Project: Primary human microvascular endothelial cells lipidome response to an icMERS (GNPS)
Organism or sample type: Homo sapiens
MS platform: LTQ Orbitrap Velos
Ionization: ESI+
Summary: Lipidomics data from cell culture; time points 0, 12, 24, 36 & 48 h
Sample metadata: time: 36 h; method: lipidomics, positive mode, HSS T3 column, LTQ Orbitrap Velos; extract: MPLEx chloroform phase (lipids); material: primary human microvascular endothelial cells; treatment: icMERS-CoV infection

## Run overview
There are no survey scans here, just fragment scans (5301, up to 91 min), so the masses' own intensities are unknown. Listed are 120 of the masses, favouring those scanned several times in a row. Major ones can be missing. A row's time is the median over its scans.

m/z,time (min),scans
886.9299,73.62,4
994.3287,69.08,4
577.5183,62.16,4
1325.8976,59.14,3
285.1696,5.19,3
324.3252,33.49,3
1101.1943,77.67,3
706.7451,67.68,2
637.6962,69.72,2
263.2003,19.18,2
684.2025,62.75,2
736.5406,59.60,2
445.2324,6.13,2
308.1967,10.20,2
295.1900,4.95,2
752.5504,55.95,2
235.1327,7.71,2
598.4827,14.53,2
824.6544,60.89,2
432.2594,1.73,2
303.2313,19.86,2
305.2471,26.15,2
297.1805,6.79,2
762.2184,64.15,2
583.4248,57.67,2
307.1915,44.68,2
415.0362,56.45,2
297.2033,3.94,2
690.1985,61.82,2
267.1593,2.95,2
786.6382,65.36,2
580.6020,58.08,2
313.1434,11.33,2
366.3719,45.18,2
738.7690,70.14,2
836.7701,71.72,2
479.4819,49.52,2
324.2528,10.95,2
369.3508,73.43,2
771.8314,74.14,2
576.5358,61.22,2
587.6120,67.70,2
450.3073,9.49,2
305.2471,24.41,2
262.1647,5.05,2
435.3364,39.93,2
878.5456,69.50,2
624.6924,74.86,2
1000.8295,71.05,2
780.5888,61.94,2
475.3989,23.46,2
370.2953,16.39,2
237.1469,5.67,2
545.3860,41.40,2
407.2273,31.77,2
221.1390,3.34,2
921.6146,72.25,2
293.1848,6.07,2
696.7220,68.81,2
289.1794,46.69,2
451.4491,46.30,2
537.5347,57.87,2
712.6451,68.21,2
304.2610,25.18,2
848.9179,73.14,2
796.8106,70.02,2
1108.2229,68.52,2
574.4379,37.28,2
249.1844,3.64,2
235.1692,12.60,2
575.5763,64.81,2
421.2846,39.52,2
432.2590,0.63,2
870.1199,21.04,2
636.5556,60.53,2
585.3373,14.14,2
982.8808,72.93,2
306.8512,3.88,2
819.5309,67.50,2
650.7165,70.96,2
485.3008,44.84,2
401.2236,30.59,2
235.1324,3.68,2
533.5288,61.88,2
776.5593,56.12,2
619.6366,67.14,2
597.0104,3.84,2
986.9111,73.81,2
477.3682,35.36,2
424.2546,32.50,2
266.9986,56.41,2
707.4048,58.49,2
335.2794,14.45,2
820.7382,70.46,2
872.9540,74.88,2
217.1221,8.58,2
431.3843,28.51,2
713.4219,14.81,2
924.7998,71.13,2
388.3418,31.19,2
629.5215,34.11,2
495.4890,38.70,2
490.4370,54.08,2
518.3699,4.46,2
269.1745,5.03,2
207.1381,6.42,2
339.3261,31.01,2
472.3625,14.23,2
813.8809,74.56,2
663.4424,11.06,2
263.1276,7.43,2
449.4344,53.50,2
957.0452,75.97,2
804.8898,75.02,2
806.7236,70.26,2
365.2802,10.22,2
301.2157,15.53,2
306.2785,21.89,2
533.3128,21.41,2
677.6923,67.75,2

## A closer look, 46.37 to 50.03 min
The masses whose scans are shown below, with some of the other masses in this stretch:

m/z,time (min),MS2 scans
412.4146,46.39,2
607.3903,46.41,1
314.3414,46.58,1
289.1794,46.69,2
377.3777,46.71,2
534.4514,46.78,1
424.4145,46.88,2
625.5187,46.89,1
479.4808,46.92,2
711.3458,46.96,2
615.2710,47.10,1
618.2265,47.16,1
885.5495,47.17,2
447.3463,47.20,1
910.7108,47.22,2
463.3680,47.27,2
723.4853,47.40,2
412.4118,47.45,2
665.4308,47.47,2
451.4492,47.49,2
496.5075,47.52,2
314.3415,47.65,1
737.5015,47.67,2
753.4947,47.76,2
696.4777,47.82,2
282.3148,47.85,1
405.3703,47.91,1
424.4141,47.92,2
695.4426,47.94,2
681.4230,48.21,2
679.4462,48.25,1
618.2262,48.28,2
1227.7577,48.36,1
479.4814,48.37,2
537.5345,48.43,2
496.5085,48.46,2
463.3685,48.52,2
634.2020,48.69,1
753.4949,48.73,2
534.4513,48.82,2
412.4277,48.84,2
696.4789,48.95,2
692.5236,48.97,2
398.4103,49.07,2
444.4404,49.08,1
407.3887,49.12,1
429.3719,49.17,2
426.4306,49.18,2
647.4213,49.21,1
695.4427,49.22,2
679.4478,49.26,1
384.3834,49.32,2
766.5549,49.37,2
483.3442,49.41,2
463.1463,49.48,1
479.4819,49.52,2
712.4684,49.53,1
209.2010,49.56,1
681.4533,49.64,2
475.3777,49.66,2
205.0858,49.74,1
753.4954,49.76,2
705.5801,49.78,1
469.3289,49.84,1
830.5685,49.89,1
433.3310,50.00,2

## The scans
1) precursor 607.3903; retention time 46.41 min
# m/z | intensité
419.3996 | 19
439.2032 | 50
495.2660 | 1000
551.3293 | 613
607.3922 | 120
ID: Best ion formula, uncertain: C38H56O4P+. Confidence 0.70.
Annotated peaks:
  439.2032: C26H32O4P+
  495.2660: C30H40O4P+
  551.3293: C34H48O4P+
  607.3922: C38H56O4P+ precursor
Chance of each structure for C38H55O4P [M+H]+:
  CC(C)(C)c1ccc(OP(=O)(Oc2ccc(C(C)(C)C)cc2C(C)(C)C)Oc2ccc(C(C)(C)C)cc2C(C)(C)C)cc1 (in silico) 14%
  something else 86%

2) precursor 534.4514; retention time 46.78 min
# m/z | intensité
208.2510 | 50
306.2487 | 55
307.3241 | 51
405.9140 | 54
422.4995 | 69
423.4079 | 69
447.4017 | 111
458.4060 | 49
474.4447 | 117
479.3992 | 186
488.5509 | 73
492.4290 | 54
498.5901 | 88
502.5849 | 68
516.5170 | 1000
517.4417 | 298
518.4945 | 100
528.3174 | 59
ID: Best ion formula, uncertain: C33H60NO4+.

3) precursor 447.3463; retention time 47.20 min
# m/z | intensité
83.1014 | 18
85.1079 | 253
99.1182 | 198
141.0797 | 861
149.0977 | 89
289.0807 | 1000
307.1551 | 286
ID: Best ion formula, uncertain: C28H47O4+. A better scan would help confirm this. Much of the strong signal is not assigned to this ion.

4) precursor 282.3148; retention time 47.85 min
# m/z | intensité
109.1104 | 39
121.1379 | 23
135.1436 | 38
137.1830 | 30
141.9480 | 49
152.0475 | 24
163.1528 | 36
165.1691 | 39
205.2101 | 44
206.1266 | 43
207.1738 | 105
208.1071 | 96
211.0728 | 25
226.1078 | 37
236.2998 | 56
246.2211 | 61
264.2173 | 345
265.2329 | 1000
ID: Best ion formula, uncertain: C19H40N+. Possibly formed in the source. Much of the strong signal is not assigned to this ion.

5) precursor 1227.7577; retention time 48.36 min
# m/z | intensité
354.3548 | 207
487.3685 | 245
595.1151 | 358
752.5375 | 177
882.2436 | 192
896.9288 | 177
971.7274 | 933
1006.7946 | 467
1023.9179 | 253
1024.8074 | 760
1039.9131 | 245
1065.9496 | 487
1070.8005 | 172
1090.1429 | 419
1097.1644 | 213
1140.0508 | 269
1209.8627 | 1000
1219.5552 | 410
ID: No annotation.

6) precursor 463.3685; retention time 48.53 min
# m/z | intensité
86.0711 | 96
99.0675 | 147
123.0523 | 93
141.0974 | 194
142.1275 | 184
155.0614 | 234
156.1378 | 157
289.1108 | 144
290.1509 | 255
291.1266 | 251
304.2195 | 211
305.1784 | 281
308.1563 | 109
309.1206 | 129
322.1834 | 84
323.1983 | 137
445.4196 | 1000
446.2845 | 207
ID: Fragments with one fitting formula: 86.0711 C3H8N3+.

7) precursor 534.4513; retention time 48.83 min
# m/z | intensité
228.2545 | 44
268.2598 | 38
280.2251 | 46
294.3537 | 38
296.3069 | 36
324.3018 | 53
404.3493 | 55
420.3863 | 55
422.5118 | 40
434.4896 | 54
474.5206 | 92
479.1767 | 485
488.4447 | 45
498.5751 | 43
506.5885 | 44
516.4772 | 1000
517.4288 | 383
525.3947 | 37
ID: Best ion formula, uncertain: C33H60NO4+. Much of the strong signal is not assigned to this ion.

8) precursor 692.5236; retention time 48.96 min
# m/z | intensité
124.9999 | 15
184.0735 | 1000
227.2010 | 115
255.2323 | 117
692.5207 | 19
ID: C37H75NO8P+; most likely C37H74NO8P as [M+H]+. No structure assigned. Confidence 0.84. Class: Glycerophospholipids.
Annotated peaks:
  184.0735: C5H15NO4P+
  227.2010: C14H27O2+
  255.2323: C16H31O2+
  692.5207: C37H75NO8P+ precursor

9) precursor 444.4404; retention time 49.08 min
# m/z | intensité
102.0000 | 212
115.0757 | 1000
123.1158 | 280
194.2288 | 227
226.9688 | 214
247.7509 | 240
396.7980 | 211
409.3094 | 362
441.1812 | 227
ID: Best ion formula, uncertain: C27H58NO3+.

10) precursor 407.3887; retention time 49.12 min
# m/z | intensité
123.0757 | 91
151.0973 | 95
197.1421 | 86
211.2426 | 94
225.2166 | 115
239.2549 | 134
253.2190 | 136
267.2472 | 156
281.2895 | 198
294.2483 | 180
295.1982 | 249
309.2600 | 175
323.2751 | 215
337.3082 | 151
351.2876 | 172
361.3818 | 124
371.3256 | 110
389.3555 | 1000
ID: Best ion formula, uncertain: C27H51O2+. A better scan would help confirm this. Much of the strong signal is not assigned to this ion.

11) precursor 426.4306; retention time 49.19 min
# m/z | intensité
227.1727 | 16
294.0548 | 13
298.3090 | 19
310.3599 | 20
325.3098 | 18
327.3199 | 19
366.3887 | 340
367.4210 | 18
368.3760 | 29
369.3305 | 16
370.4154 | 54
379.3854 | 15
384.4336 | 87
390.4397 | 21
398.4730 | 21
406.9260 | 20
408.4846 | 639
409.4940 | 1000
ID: The ion is C27H56NO2+. A better scan would help confirm this. Much of the strong signal is not assigned to this ion.

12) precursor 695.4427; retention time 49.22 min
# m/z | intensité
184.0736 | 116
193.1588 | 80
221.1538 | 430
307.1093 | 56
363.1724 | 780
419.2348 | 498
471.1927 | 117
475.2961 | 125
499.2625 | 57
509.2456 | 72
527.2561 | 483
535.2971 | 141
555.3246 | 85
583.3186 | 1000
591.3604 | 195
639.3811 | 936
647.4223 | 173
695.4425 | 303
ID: Losses from the precursor: C4H8 to 639.3811. Tentative formulas, best first: C42H64O6P+ 0.26.

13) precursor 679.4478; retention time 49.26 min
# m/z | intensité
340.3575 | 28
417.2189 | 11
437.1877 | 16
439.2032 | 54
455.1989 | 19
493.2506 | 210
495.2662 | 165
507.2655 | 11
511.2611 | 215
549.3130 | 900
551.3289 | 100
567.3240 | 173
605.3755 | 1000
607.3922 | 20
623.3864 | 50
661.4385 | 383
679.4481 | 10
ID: Losses from the precursor: H2O to 661.4385. Tentative formulas, best first: C32H63N4O11+ 0.20.

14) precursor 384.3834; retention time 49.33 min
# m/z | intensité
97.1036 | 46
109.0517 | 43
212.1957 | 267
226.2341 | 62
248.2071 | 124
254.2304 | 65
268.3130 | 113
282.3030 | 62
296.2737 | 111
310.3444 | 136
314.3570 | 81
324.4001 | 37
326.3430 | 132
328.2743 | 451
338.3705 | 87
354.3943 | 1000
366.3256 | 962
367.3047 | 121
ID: The ion is C24H50NO2+.

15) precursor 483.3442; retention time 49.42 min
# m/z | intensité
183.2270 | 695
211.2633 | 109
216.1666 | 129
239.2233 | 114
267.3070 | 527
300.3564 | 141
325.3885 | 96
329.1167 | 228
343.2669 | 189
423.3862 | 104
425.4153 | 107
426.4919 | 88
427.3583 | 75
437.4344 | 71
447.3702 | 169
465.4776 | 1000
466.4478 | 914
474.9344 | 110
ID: Best ion formula, uncertain: C29H48NaO4+. This ion alone may not settle the call.

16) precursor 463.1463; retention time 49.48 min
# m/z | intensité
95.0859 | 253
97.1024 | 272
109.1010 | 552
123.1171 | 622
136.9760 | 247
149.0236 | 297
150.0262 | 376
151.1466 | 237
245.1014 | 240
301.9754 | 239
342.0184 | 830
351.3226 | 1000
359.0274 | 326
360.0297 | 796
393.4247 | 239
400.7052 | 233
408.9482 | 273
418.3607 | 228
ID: Fragments with one fitting formula: 123.1171 C9H15+, 109.1010 C8H13+, 95.0859 C7H11+.

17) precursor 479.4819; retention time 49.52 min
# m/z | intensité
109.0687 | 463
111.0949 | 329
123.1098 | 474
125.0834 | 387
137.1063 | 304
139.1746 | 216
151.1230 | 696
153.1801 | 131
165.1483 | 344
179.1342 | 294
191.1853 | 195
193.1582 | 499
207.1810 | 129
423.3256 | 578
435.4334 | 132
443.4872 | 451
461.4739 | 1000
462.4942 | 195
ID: Tentatively the lipid FA 32:1 (C32H62O2, [M+H]+). Much of the strong signal is not assigned to this ion.

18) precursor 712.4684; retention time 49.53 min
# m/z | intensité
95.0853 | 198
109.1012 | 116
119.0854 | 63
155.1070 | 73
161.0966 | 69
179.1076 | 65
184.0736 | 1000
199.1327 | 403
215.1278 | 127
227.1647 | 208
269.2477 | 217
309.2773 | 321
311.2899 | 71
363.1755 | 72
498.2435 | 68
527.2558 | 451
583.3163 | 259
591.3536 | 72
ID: Fragments with one fitting formula: 155.1070 C9H15O2+, 119.0854 C9H11+, 109.1012 C8H13+, 95.0853 C7H11+.

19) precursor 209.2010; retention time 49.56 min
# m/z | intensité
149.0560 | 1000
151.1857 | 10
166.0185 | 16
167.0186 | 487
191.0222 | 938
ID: Best ion formula, uncertain: C13H25N2+. Much of the strong signal is not assigned to this ion.

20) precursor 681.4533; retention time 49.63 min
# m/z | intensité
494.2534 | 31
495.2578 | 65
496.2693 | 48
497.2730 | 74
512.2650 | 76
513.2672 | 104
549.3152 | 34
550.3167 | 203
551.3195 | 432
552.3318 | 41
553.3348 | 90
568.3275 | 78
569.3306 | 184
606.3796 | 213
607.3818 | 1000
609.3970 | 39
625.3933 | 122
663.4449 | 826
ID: Losses from the precursor: H2O to 663.4449, C4H8 to 625.3933.

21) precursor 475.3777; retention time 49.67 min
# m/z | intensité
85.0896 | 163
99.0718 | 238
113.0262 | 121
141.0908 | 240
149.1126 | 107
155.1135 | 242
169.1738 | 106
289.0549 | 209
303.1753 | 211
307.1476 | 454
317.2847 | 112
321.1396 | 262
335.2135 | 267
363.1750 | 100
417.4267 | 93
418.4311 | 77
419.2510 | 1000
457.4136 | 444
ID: Best ion formula, uncertain: C30H51O4+. Much of the strong signal is not assigned to this ion.

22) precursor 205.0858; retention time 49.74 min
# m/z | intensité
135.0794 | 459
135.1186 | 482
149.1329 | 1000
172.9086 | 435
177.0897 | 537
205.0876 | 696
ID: Best ion formula, uncertain: C12H13O3+. A better scan would help confirm this.

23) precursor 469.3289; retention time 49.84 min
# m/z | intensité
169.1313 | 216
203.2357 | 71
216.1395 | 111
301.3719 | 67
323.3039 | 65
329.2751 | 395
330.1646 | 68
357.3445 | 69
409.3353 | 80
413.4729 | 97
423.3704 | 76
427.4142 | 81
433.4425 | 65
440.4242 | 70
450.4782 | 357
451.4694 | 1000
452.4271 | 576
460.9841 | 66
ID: Best ion formula, uncertain: C28H46NaO4+. This ion alone may not settle the call.

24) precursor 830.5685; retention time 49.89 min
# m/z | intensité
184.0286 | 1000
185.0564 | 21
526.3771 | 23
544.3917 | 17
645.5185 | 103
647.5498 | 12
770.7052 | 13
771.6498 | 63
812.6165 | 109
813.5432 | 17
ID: Best ion formula, uncertain: C48H81NO8P+. Confidence 0.52.
Annotated peaks:
  184.0286: C8H9O3P+•

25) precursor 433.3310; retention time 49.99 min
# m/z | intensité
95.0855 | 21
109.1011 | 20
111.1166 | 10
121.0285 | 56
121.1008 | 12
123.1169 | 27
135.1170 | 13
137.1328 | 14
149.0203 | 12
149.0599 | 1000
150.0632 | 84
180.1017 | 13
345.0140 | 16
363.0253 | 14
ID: Best ion formula, uncertain: C27H45O4+. Confidence 0.51.
Annotated peaks:
  121.0285: C7H5O2+
  149.0599: C9H9O2+

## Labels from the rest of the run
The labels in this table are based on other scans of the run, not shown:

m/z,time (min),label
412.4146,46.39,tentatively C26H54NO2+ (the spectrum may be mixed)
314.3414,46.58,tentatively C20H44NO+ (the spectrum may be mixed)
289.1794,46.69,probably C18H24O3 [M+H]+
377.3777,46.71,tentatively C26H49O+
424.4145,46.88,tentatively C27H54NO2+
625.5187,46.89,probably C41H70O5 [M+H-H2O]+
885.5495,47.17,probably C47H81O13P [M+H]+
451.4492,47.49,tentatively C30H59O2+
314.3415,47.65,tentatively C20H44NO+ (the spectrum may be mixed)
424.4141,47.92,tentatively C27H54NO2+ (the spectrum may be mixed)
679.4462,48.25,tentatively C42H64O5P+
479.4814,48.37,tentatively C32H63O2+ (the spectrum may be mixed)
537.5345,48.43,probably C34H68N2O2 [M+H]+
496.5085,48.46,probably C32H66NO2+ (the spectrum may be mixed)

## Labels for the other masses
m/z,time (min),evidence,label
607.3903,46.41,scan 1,tentatively C38H56O4P+
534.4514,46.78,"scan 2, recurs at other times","tentatively C33H60NO4+ (perhaps background, or a peak's tail)"
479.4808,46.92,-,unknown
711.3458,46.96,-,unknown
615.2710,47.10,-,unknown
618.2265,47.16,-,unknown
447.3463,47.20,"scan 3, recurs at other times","tentatively C28H47O4+ (the spectrum may be mixed) (perhaps background, or a peak's tail)"
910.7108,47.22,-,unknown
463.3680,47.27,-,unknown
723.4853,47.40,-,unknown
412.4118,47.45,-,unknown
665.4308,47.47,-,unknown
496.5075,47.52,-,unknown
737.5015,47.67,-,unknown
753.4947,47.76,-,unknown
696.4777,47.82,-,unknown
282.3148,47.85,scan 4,tentatively C19H40N+ (the spectrum may be mixed)
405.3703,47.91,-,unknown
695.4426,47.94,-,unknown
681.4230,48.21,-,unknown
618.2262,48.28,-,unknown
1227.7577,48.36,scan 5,unknown
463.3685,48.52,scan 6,unknown
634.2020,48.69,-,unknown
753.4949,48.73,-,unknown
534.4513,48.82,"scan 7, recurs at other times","tentatively C33H60NO4+ (the spectrum may be mixed) (perhaps background, or a peak's tail)"
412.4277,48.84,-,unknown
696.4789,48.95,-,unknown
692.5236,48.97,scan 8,probably C37H74NO8P [M+H]+
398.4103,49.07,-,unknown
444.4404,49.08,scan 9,tentatively C27H58NO3+
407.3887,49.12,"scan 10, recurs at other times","tentatively C27H51O2+ (the spectrum may be mixed) (perhaps background, or a peak's tail)"
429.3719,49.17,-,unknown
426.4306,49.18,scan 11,probably C27H56NO2+ (the spectrum may be mixed)
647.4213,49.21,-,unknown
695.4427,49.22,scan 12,unknown
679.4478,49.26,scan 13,unknown
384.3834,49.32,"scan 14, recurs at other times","probably C24H50NO2+ (perhaps background, or a peak's tail)"
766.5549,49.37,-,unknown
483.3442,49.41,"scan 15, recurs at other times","tentatively C29H48NaO4+ (perhaps background, or a peak's tail)"
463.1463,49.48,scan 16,unknown
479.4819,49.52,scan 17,"tentatively FA 32:1, C32H62O2 [M+H]+ (the spectrum may be mixed)"
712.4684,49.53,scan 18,unknown
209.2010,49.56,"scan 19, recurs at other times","tentatively C13H25N2+ (the spectrum may be mixed) (perhaps background, or a peak's tail)"
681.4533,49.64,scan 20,unknown
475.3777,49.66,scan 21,tentatively C30H51O4+ (the spectrum may be mixed)
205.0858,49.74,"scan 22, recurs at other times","tentatively C12H13O3+ (perhaps background, or a peak's tail)"
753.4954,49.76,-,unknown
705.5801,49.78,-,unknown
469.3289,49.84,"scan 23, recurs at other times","tentatively C28H46NaO4+ (perhaps background, or a peak's tail)"
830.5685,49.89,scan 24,tentatively C48H81NO8P+
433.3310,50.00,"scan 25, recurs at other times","tentatively C27H45O4+ (perhaps background, or a peak's tail)"